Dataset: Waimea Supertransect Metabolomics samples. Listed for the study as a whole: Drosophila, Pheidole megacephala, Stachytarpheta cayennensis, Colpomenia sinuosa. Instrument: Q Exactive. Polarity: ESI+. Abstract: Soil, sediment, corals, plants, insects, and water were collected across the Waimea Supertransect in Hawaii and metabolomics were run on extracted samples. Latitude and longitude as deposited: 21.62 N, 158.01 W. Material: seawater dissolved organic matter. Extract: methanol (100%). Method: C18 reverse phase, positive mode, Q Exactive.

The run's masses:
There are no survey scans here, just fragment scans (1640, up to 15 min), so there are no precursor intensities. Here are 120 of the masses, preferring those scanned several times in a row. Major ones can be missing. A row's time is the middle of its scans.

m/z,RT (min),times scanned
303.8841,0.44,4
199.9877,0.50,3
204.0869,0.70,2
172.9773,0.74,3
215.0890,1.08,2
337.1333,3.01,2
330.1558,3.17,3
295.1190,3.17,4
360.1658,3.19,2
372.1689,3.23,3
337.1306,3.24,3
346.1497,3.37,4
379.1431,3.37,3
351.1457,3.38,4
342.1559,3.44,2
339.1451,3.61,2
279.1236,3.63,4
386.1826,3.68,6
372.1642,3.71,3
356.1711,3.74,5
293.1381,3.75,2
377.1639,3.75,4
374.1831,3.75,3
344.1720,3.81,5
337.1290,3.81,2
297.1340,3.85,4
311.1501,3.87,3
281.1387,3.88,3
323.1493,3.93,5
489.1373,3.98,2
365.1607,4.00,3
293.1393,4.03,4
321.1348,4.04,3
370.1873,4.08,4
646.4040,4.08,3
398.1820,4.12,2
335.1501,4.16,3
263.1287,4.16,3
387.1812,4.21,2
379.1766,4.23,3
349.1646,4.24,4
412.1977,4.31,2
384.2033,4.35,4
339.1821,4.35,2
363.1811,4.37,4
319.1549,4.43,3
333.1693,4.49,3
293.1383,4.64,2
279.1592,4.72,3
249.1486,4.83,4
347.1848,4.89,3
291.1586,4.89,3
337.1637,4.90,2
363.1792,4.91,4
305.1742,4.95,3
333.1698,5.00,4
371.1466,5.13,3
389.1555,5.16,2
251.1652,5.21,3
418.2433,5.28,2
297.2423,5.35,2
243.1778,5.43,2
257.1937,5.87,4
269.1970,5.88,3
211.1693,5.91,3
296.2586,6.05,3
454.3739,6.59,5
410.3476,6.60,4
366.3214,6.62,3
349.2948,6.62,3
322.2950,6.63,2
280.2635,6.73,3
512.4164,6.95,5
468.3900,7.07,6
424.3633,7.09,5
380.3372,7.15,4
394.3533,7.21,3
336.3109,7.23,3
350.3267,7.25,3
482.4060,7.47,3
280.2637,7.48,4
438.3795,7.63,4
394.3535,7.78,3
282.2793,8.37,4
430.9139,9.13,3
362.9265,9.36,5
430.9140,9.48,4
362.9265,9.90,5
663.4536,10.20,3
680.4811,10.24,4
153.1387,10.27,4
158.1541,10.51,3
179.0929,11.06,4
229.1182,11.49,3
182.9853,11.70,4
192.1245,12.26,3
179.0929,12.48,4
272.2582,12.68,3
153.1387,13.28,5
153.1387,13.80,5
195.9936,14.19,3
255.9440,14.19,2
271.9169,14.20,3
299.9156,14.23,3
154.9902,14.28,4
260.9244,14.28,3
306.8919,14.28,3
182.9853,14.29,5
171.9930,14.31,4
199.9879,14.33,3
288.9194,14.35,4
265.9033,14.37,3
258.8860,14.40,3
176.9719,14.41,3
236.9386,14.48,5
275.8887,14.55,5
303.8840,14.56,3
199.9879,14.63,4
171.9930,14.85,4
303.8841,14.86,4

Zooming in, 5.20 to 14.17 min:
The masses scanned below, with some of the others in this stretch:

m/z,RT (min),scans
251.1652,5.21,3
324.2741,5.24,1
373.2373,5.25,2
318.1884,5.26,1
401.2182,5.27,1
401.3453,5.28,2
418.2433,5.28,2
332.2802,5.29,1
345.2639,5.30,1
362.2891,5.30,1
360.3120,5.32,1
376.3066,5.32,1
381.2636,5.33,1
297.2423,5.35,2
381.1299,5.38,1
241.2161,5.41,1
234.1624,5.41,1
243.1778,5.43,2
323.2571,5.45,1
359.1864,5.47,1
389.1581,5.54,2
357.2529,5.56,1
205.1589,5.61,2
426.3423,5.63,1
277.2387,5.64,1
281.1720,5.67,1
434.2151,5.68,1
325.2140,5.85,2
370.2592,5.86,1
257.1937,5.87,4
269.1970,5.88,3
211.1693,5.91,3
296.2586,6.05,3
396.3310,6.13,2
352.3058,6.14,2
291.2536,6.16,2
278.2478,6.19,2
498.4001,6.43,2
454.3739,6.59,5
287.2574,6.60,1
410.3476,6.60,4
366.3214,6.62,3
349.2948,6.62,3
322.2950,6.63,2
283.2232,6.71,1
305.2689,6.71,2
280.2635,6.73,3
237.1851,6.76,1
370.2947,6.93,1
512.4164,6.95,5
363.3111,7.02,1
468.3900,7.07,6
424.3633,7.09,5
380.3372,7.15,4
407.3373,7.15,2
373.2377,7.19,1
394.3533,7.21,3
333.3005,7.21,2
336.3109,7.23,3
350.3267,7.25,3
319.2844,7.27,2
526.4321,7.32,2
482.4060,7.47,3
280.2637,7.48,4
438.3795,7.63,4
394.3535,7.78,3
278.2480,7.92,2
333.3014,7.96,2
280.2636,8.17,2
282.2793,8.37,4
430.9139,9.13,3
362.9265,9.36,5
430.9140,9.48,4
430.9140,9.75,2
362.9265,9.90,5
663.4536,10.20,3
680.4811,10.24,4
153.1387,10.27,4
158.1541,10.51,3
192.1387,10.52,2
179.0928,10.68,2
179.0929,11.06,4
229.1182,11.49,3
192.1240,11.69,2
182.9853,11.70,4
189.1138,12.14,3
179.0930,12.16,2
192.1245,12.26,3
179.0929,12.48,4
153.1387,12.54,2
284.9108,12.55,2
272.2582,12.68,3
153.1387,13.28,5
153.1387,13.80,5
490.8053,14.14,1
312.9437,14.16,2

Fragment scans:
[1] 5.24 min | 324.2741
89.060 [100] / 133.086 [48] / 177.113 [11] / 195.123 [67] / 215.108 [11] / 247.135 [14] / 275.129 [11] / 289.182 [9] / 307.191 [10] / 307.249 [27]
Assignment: Precursor loses NH3 to 307.249. By mass alone: 89.060 C4H9O2+. Commonly read as 89.060 (polyethylene glycol unit), though other structures fit. Formula: undetermined. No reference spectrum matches.

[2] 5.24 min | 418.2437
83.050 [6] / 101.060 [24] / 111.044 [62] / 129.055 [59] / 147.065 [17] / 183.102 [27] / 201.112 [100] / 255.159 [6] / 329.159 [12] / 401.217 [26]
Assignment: Formula C20H32O8, ion [M+NH4]+. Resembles (AA-BD)2 cylic (O=C1CCCCC(=O)OCCCCOC(=O)CCCCC(=O)OCCCCO1) but not peak for peak; possibly an isomer.
Annotated peaks: 83.050 C5H7O+; 101.060 C5H9O2+; 111.044 C6H7O2+; 129.055 C6H9O3+; 147.065 C6H11O4+; 183.102 C10H15O3+; 201.112 C10H17O4+; 255.159 C14H23O4+ (loss of C6H13NO4); 401.217 C20H33O8+ (loss of NH3)

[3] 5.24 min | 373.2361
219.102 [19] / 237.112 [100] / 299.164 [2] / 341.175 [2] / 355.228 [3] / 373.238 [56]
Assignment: Best ion formula, uncertain: C23H33O4+. (p = 0.78).
Annotated peaks: 219.102 C13H15O3+ (loss of C10H18O); 237.112 C13H17O4+ (loss of C10H16); 373.238 C23H33O4+ (precursor)

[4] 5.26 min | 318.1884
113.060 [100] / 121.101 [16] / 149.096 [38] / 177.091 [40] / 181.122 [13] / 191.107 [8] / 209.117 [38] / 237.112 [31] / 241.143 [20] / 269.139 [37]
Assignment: By mass alone: 121.101 C9H13+, 113.060 C6H9O2+. Formula: undetermined. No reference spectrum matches.

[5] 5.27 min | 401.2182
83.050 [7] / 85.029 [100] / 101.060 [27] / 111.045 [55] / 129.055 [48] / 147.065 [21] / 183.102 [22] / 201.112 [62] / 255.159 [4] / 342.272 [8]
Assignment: Comes out with scan 2, and together they fit one molecule, C20H32O8, as [M+NH4]+ there and [M+H]+ here. So this ion is probably C20H33O8+.
Annotated peaks: 83.050 C5H7O+; 85.029 C4H5O2+; 101.060 C5H9O2+; 111.045 C6H7O2+; 129.055 C6H9O3+; 147.065 C6H11O4+; 183.102 C10H15O3+; 201.112 C10H17O4+; 255.159 C14H23O4+ (loss of C6H10O4)

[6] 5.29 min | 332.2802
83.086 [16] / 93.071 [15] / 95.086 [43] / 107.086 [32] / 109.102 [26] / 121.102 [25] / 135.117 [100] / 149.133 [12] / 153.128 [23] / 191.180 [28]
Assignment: Ion C18H38NO4+, likely [M+NH4]+ of C18H34O4; structure open. (p = 0.89).
Annotated peaks: 83.086 C6H11+; 93.071 C7H9+; 95.086 C7H11+; 107.086 C8H11+; 109.102 C8H13+; 121.102 C9H13+; 135.117 C10H15+; 149.133 C11H17+; 153.128 C10H17O+
Structure candidates for C18H34O4 [M+NH4]+, most likely first: 0.29 CC(C)CC(C)(C#CC(C)(CC(C)C)OCCO)OCCO; 0.71 other

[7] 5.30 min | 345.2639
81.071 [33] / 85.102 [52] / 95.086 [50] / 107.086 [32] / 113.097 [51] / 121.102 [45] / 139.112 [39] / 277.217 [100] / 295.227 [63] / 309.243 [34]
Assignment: Tentatively the lipid FA 18:1;O3 methyl ester (C19H36O5, [M+H]+). (p = 0.53).
Annotated peaks: 81.071 C6H9+; 85.102 C6H13+; 95.086 C7H11+; 107.086 C8H11+; 113.097 C7H13O+; 121.102 C9H13+; 139.112 C9H15O+; 277.217 C18H29O2+; 295.227 C18H31O3+; 309.243 C19H33O3+ (loss of 2 H2O)

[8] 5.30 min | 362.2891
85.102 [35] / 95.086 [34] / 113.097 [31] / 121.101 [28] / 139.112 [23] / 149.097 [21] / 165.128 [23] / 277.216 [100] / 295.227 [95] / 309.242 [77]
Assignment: Comes out with scan 7, and together they fit one molecule, C19H36O5, as [M+H]+ there and [M+NH4]+ here. Going by this scan only: Candidate ion formulas, none certain: C19H40NO5+, score 0.65. Under C19H40NO5+: assigned ions: 309.242 C19H33O3+, 295.227 C18H31O3+, 277.216 C18H29O2+, 165.128 C11H17O+, 149.097 C10H13O+, 139.112 C9H15O+, 121.101 C9H13+, 113.097 C7H13O+, 95.086 C7H11+, 85.102 C6H13+. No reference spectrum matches.

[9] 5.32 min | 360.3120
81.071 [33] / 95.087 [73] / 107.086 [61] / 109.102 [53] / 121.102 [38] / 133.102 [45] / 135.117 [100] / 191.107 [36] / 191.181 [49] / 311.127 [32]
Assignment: Candidate ion formulas, none certain: C20H42NO4+, score 0.62. Under C20H42NO4+: peaks explained: 191.181 C14H23+, 135.117 C10H15+, 133.102 C10H13+, 121.102 C9H13+, 109.102 C8H13+, 107.086 C8H11+, 95.087 C7H11+, 81.071 C6H9+. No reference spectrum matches.

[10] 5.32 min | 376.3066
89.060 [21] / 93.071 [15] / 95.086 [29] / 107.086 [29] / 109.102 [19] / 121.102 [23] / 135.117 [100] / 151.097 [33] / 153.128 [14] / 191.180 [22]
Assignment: Ion C20H42NO5+, likely [M+NH4]+ of C20H38O5; structure open. (p = 0.89).
Annotated peaks: 93.071 C7H9+; 95.086 C7H11+; 107.086 C8H11+; 109.102 C8H13+; 121.102 C9H13+; 135.117 C10H15+; 151.097 C6H15O4+; 153.128 C10H17O+; 191.180 C14H23+

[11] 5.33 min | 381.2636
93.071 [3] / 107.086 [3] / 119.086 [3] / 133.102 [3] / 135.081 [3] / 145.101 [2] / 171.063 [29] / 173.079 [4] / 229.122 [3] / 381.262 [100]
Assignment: By mass alone: 145.101 C11H13+, 133.102 C10H13+, 119.086 C9H11+, 107.086 C8H11+, 93.071 C7H9+. Formula: undetermined. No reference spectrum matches.

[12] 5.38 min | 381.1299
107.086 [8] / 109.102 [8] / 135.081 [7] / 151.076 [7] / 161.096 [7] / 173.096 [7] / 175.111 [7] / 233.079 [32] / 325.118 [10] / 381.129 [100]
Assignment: Candidate ion formulas, none certain: C17H21N2O8+, score 0.58; C18H25N2O3S2+, score 0.12. If right, neutral C17H20N2O8, [M+H]+. Under C17H21N2O8+: assigned ions: 233.079 C8H13N2O6+, 175.111 C12H15O+, 173.096 C12H13O+, 161.096 C11H13O+, 151.076 C9H11O2+, 135.081 C9H11O+, 109.102 C8H13+, 107.086 C8H11+. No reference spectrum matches.

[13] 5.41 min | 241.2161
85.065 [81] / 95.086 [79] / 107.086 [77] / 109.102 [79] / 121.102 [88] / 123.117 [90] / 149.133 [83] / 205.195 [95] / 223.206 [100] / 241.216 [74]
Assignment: Ion C15H29O2+, likely [M+H]+ of C15H28O2; structure open. (p = 1.00).
Annotated peaks: 85.065 C5H9O+ (loss of C10H20O); 95.086 C7H11+ (loss of C8H18O2); 107.086 C8H11+; 109.102 C8H13+ (loss of C7H16O2); 121.102 C9H13+; 123.117 C9H15+ (loss of C6H14O2); 205.195 C15H25+ (loss of 2 H2O); 223.206 C15H27O+ (loss of H2O); 241.216 C15H29O2+ (precursor)
Structure candidates for C15H28O2 [M+H]+, most likely first: 0.12 CC(C)(O)C1CCC2(C)CCCC(C)(O)C2C1; 0.88 other

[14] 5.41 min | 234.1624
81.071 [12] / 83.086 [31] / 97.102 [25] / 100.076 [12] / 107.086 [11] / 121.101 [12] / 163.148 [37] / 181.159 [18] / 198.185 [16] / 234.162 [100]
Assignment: Best ion formula, uncertain: C12H25ClNO+. (p = 0.79).
Annotated peaks: 81.071 C6H9+; 83.086 C6H11+ (loss of C6H14ClNO); 97.102 C7H13+ (loss of C5H12ClNO); 100.076 C5H10NO+ (loss of C7H15Cl); 107.086 C8H11+; 121.101 C9H13+; 198.185 C12H24NO+ (loss of HCl); 234.162 C12H25ClNO+ (precursor)

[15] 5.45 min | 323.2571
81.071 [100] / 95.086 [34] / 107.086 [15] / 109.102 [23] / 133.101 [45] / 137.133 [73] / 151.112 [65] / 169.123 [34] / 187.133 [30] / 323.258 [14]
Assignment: Ion C20H35O3+, likely [M+H]+ of C20H34O3; structure open. (p = 0.75). Class: Prenol lipids.
Annotated peaks: 81.071 C6H9+; 95.086 C7H11+; 107.086 C8H11+; 109.102 C8H13+; 133.101 C10H13+ (loss of C10H22O3); 137.133 C10H17+ (loss of C10H18O3); 151.112 C10H15O+ (loss of C10H20O2); 169.123 C10H17O2+ (loss of C10H18O); 187.133 C10H19O3+ (loss of C10H16); 323.258 C20H35O3+ (precursor)

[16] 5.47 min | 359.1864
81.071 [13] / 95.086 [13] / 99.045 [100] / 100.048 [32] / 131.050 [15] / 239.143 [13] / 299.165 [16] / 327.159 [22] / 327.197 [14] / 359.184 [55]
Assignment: By mass alone: 99.045 C5H7O2+, 95.086 C7H11+, 81.071 C6H9+. Formula: undetermined. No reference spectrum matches.

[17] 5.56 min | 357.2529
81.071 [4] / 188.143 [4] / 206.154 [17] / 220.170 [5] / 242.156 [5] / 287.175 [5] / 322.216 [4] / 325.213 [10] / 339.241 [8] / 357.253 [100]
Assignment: Precursor loses H2O + NH3 to 322.216. By mass alone: 81.071 C6H9+. Formula: undetermined. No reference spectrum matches.

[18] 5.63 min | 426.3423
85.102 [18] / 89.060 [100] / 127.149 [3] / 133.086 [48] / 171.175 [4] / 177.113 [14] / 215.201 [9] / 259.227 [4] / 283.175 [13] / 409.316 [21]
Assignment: Tentatively CCCCCCCCCOCCOCCOCCOCCOCCOCCO (C21H44O7, [M+NH4]+). (p = 0.66). Class: Organooxygen compounds.
Annotated peaks: 85.102 C6H13+; 89.060 C4H9O2+; 133.086 C6H13O3+; 177.113 C8H17O4+; 215.201 C13H27O2+; 283.175 C12H27O7+ (loss of C9H21N); 409.316 C21H45O7+ (loss of NH3)
Structure candidates for C21H44O7 [M+NH4]+, most likely first: 0.66 CCCCCCCCCOCCOCCOCCOCCOCCOCCO; 0.34 other

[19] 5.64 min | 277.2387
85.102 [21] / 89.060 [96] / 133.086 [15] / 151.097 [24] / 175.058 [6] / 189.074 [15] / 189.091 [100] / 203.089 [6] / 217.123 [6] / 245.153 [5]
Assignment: The ion is C15H33O4+. (p = 0.94).
Annotated peaks: 85.102 C6H13+ (loss of C9H20O4); 151.097 C6H15O4+ (loss of C9H18)

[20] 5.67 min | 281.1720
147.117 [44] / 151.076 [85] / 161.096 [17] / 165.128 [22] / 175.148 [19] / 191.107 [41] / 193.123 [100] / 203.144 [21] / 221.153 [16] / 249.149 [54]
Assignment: Formula: undetermined. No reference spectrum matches.

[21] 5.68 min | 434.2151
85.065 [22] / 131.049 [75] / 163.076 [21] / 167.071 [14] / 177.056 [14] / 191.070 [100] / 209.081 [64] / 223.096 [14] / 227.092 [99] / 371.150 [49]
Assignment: By mass alone: 85.065 C5H9O+. Formula: undetermined. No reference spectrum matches.

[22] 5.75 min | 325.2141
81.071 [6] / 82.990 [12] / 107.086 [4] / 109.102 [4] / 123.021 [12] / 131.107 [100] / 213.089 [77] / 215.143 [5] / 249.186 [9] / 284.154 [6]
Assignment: Best ion formula, uncertain: C15H34O5P+. (p = 0.78).
Annotated peaks: 81.071 C6H9+; 82.990 H4O3P+; 107.086 C8H11+; 109.102 C8H13+; 123.021 C3H8O3P+; 131.107 C7H15O2+ (loss of C8H19O3P); 213.089 C7H18O5P+ (loss of C8H16)

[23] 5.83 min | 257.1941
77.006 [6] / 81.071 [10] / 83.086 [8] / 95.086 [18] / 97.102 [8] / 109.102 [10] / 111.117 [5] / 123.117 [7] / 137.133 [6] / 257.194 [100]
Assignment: Ion C15H29OS+, likely [M+H]+ of C15H28OS; structure open. (p = 0.88).
Annotated peaks: 77.006 C2H5OS+ (loss of C13H24); 81.071 C6H9+ (loss of C9H20OS); 83.086 C6H11+ (loss of C9H18OS); 95.086 C7H11+ (loss of C8H18OS); 97.102 C7H13+ (loss of C8H16OS); 109.102 C8H13+ (loss of C7H16OS); 111.117 C8H15+ (loss of C7H14OS); 123.117 C9H15+ (loss of C6H14OS); 137.133 C10H17+ (loss of C5H12OS); 257.194 C15H29OS+ (precursor)

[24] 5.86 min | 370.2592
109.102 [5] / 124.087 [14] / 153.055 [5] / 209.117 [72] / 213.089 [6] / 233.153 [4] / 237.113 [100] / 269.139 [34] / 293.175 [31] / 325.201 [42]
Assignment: Best ion formula, uncertain: C20H36NO5+. (p = 0.60).
Annotated peaks: 109.102 C8H13+; 153.055 C8H9O3+; 209.117 C12H17O3+ (loss of C8H19NO2); 269.139 C14H21O5+ (loss of C6H15N); 293.175 C17H25O4+; 325.201 C18H29O5+ (loss of C2H7N)

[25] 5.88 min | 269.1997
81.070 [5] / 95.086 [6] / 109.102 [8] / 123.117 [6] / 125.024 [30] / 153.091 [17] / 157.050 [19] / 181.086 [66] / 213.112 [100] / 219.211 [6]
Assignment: By mass alone: 123.117 C9H15+, 109.102 C8H13+, 95.086 C7H11+, 81.070 C6H9+. Formula: undetermined. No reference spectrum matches.

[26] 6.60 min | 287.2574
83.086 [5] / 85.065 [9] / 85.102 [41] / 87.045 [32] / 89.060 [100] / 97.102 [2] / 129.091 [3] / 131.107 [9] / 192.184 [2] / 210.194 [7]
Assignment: Ion C17H35O3+, likely [M+H]+ of C17H34O3; structure open. (p = 0.73).
Annotated peaks: 83.086 C6H11+; 85.065 C5H9O+; 85.102 C6H13+; 87.045 C4H7O2+; 131.107 C7H15O2+ (loss of C10H20O)
Structure candidates for C17H34O3 [M+H]+, most likely first: 0.44 1-[2-(2-prop-2-enoxyethoxy)ethoxy]decane, C=CCOCCOCCOCCCCCCCCCC; 0.56 other

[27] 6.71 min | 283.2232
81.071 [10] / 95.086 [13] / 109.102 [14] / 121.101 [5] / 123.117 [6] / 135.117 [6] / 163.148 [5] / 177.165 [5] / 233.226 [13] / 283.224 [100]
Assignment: Best ion formula, uncertain: C15H32NaO3+. Another ion of the same compound would help confirm this. (p = 0.75).
Annotated peaks: 81.071 C6H9+; 95.086 C7H11+; 109.102 C8H13+; 121.101 C9H13+; 123.117 C9H15+; 135.117 C10H15+; 163.148 C12H19+; 177.165 C13H21+; 283.224 C15H32NaO3+ (precursor)

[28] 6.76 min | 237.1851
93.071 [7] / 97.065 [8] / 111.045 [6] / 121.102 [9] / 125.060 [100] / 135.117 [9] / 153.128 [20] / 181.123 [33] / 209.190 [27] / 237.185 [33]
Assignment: The ion is C15H25O2+. (p = 1.00).
Annotated peaks: 97.065 C6H9O+ (loss of C9H16O); 111.045 C6H7O2+ (loss of C9H18); 121.102 C9H13+ (loss of C6H12O2); 125.060 C7H9O2+ (loss of C8H16); 135.117 C10H15+ (loss of C5H10O2); 153.128 C10H17O+ (loss of C5H8O); 181.123 C11H17O2+ (loss of C4H8); 209.190 C14H25O+ (loss of CO); 237.185 C15H25O2+ (precursor)

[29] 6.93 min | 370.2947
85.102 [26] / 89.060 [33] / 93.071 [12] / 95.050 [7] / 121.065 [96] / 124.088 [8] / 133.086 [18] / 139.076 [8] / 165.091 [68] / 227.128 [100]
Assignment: Ion C21H40NO4+, likely [M+NH4]+ of C21H36O4; structure open. (p = 0.99). Class: Phenol ethers.
Annotated peaks: 85.102 C6H13+; 93.071 C7H9+; 95.050 C6H7O+; 121.065 C8H9O+; 139.076 C8H11O2+; 165.091 C10H13O2+; 227.128 C12H19O4+ (loss of C9H21N)
Structure candidates for C21H36O4 [M+NH4]+, most likely first: 0.29 CCCCCCC(C)(C)c1ccc(OCCOCCOCCO)cc1; 0.71 other

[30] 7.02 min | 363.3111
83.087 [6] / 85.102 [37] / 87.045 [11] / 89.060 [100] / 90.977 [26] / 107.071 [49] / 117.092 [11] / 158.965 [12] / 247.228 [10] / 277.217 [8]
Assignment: Ion C20H43O5+, likely [M+H]+ of C20H42O5; structure open. (p = 0.94). Class: Organooxygen compounds.
Annotated peaks: 83.087 C6H11+; 85.102 C6H13+; 87.045 C4H7O2+; 107.071 C4H11O3+; 117.092 C6H13O2+; 247.228 C14H31O3+ (loss of C6H12O2)

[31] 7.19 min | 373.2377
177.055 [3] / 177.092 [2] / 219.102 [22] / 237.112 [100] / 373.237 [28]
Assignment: The ion is C23H33O4+. (p = 1.00).
Annotated peaks: 219.102 C13H15O3+ (loss of C10H18O); 237.112 C13H17O4+ (loss of C10H16); 373.237 C23H33O4+ (precursor)

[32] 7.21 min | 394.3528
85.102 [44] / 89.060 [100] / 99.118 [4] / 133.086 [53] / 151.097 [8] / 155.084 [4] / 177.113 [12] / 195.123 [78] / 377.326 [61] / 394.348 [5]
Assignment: Ion C21H48NO5+, likely [M+NH4]+ of C21H44O5; structure open. (p = 0.94). Class: Organooxygen compounds.
Annotated peaks: 85.102 C6H13+; 99.118 C7H15+; 151.097 C6H15O4+; 195.123 C8H19O5+ (loss of C13H29N); 377.326 C21H45O5+ (loss of NH3)
Structure candidates for C21H44O5 [M+NH4]+, most likely first: 0.13 2-[2-[2-(2-tridecoxyethoxy)ethoxy]ethoxy]ethanol, CCCCCCCCCCCCCOCCOCCOCCOCCO; 0.06 2-[2-[2-(2-tridecan-7-yloxyethoxy)ethoxy]ethoxy]ethanol, CCCCCCC(CCCCCC)OCCOCCOCCOCCO; 0.04 CCCCCCCCCCCC(C)OCCOCCOCCOCCO (in silico); 0.77 other

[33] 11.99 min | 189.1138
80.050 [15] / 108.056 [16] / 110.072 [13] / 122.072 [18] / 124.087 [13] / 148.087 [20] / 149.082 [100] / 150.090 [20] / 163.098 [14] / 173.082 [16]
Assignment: Ion C10H13N4+, likely [M+H]+ of C10H12N4; structure open. (p = 0.84).
Annotated peaks: 80.050 C5H6N+ (loss of C5H7N3); 108.056 C5H6N3+ (loss of C5H7N); 110.072 C5H8N3+ (loss of C5H5N); 122.072 C6H8N3+ (loss of C4H5N); 124.087 C6H10N3+ (loss of C4H3N); 148.087 C8H10N3+ (loss of C2H3N); 149.082 C7H9N4+ (loss of C3H4); 150.090 C7H10N4+•; 163.098 C8H11N4+ (loss of C2H2); 173.082 C9H9N4+ (loss of CH4)

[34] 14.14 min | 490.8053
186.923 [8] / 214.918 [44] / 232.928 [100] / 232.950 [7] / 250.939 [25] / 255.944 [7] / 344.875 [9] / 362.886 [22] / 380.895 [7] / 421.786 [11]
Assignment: Likely inorganic or metal-containing ion. (p = 0.80)

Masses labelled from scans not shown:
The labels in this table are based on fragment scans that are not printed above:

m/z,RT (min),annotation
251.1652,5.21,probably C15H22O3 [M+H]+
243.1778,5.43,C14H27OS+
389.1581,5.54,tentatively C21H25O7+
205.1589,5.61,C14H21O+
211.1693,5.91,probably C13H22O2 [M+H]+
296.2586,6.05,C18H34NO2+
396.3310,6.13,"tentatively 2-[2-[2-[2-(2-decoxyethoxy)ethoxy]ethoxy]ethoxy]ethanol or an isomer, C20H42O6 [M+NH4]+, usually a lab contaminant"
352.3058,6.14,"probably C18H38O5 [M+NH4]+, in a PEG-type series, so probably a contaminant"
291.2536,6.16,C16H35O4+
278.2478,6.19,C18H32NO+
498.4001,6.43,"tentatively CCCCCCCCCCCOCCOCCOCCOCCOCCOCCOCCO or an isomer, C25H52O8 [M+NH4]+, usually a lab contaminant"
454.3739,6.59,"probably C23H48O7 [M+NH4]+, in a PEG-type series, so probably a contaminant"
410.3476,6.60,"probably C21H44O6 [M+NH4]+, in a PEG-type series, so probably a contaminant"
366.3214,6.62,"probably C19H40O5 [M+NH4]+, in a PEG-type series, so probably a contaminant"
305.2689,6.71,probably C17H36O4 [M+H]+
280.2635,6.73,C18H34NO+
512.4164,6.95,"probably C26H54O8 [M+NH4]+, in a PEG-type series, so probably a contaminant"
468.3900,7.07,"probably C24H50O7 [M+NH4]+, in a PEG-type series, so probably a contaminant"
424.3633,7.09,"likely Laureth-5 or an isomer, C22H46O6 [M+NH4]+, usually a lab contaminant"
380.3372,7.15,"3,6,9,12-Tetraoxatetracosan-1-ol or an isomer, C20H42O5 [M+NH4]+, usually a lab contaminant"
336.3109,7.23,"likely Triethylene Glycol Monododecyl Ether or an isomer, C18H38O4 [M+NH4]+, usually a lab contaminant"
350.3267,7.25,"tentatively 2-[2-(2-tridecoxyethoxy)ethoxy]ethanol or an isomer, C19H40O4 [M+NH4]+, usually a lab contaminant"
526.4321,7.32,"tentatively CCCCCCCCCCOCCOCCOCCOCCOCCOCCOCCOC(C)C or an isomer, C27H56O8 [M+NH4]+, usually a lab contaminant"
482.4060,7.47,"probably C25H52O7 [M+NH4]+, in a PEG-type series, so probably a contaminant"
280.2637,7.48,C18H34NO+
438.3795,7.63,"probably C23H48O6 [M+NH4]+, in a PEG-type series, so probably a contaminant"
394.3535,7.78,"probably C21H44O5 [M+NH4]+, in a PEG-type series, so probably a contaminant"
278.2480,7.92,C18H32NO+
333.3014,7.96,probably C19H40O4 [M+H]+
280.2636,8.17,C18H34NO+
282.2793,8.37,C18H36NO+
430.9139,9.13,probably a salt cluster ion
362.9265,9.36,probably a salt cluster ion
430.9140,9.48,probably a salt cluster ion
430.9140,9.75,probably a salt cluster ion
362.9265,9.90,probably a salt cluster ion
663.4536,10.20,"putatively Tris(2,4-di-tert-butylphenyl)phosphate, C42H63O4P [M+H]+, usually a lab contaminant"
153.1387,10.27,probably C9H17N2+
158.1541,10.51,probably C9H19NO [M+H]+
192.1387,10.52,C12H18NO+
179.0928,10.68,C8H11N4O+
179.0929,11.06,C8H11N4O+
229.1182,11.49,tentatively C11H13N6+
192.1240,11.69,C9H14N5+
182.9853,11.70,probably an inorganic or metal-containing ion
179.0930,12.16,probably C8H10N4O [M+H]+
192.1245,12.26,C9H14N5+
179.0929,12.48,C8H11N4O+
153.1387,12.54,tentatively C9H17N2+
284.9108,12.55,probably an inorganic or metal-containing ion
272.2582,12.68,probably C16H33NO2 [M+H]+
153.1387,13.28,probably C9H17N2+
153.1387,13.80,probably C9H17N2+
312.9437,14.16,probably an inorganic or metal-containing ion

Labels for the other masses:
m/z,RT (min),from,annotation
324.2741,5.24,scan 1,unlabelled
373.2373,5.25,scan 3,tentatively C23H33O4+
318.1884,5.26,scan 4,unlabelled
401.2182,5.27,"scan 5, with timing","probably [M+H]+ of the molecule that gives 418.2433 (tentatively (AA-BD)2 cylic or an isomer), usually a lab contaminant"
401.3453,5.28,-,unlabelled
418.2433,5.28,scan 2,"tentatively (AA-BD)2 cylic or an isomer, C20H32O8 [M+NH4]+, usually a lab contaminant"
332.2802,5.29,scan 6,probably C18H34O4 [M+NH4]+
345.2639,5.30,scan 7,"tentatively FA 18:1;O3 methyl ester, C19H36O5 [M+H]+"
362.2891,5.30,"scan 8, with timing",probably [M+NH4]+ of the molecule that gives 345.2639 (tentatively FA 18:1;O3 methyl ester)
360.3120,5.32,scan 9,unlabelled
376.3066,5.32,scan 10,probably C20H38O5 [M+NH4]+
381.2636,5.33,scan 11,unlabelled
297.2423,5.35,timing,probably [M+H-H2O]+ of the molecule that gives 332.2802 (C18H34O4)
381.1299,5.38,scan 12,unlabelled
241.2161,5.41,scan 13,probably C15H28O2 [M+H]+
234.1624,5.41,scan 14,tentatively C12H25ClNO+
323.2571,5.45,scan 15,probably C20H34O3 [M+H]+
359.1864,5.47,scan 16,unlabelled
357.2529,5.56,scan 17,unlabelled
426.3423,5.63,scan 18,"tentatively CCCCCCCCCOCCOCCOCCOCCOCCOCCO, C21H44O7 [M+NH4]+, usually a lab contaminant"
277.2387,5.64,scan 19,C15H33O4+
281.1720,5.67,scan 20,unlabelled
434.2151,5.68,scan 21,unlabelled
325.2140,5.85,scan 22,tentatively C15H34O5P+
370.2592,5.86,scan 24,tentatively C20H36NO5+
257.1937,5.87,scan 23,probably C15H28OS [M+H]+
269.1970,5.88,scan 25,unlabelled
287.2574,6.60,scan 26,probably C17H34O3 [M+H]+
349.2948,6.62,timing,"probably [M+H]+ of the molecule that gives 366.3214 (C19H40O5), in a PEG-type series, so probably a contaminant"
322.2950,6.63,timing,probably [M+NH4]+ of the molecule that gives 305.2689 (C17H36O4)
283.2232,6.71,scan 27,tentatively C15H32NaO3+
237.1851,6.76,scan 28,C15H25O2+
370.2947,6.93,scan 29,probably C21H36O4 [M+NH4]+
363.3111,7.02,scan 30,probably C20H42O5 [M+H]+
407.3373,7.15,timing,"probably [M+H]+ of the molecule that gives 424.3633 (likely Laureth-5 or an isomer), usually a lab contaminant"
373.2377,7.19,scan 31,C23H33O4+
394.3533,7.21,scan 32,"probably C21H44O5 [M+NH4]+, in a PEG-type series, so probably a contaminant"
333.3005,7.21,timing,"probably [M+H]+ of the molecule that gives 350.3267 (tentatively 2-[2-(2-tridecoxyethoxy)ethoxy]ethanol or an isomer), usually a lab contaminant"
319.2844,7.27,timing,"probably [M+H]+ of the molecule that gives 336.3109 (likely Triethylene Glycol Monododecyl Ether or an isomer), usually a lab contaminant"
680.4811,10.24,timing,"probably [M+NH4]+ of the molecule that gives 663.4536 (putatively Tris(2,4-di-tert-butylphenyl)phosphate), usually a lab contaminant"
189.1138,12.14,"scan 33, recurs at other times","probably C10H12N4 [M+H]+ (perhaps background, or a peak's tail)"
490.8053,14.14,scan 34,probably an inorganic or metal-containing ion

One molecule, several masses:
- At 5.28 min, 2 masses probably come from one molecule, tentatively (AA-BD)2 cylic or an isomer (C20H32O8), usually a lab contaminant: 418.2433 [M+NH4]+ and 401.2182 [M+H]+.
- At 5.29 min, 2 masses probably come from one molecule, C18H34O4: 332.2802 [M+NH4]+ and 297.2423 [M+H-H2O]+.
- At 5.30 min, 2 masses probably come from one molecule, tentatively FA 18:1;O3 methyl ester (C19H36O5): 345.2639 [M+H]+ and 362.2891 [M+NH4]+.
- At 6.62 min, 2 masses probably come from one molecule, C19H40O5, in a PEG-type series, so probably a contaminant: 366.3214 [M+NH4]+ and 349.2948 [M+H]+.
- At 6.71 min, 2 masses probably come from one molecule, C17H36O4: 305.2689 [M+H]+ and 322.2950 [M+NH4]+.
- At 7.09 min, 2 masses probably come from one molecule, likely Laureth-5 or an isomer (C22H46O6), usually a lab contaminant: 424.3633 [M+NH4]+ and 407.3373 [M+H]+.
- At 7.23 min, 2 masses probably come from one molecule, likely Triethylene Glycol Monododecyl Ether or an isomer (C18H38O4), usually a lab contaminant: 336.3109 [M+NH4]+ and 319.2844 [M+H]+.
- At 7.25 min, 2 masses probably come from one molecule, tentatively 2-[2-(2-tridecoxyethoxy)ethoxy]ethanol or an isomer (C19H40O4), usually a lab contaminant: 350.3267 [M+NH4]+ and 333.3005 [M+H]+.
- At 10.20 min, 2 masses probably come from one molecule, putatively Tris(2,4-di-tert-butylphenyl)phosphate (C42H63O4P), usually a lab contaminant: 663.4536 [M+H]+ and 680.4811 [M+NH4]+.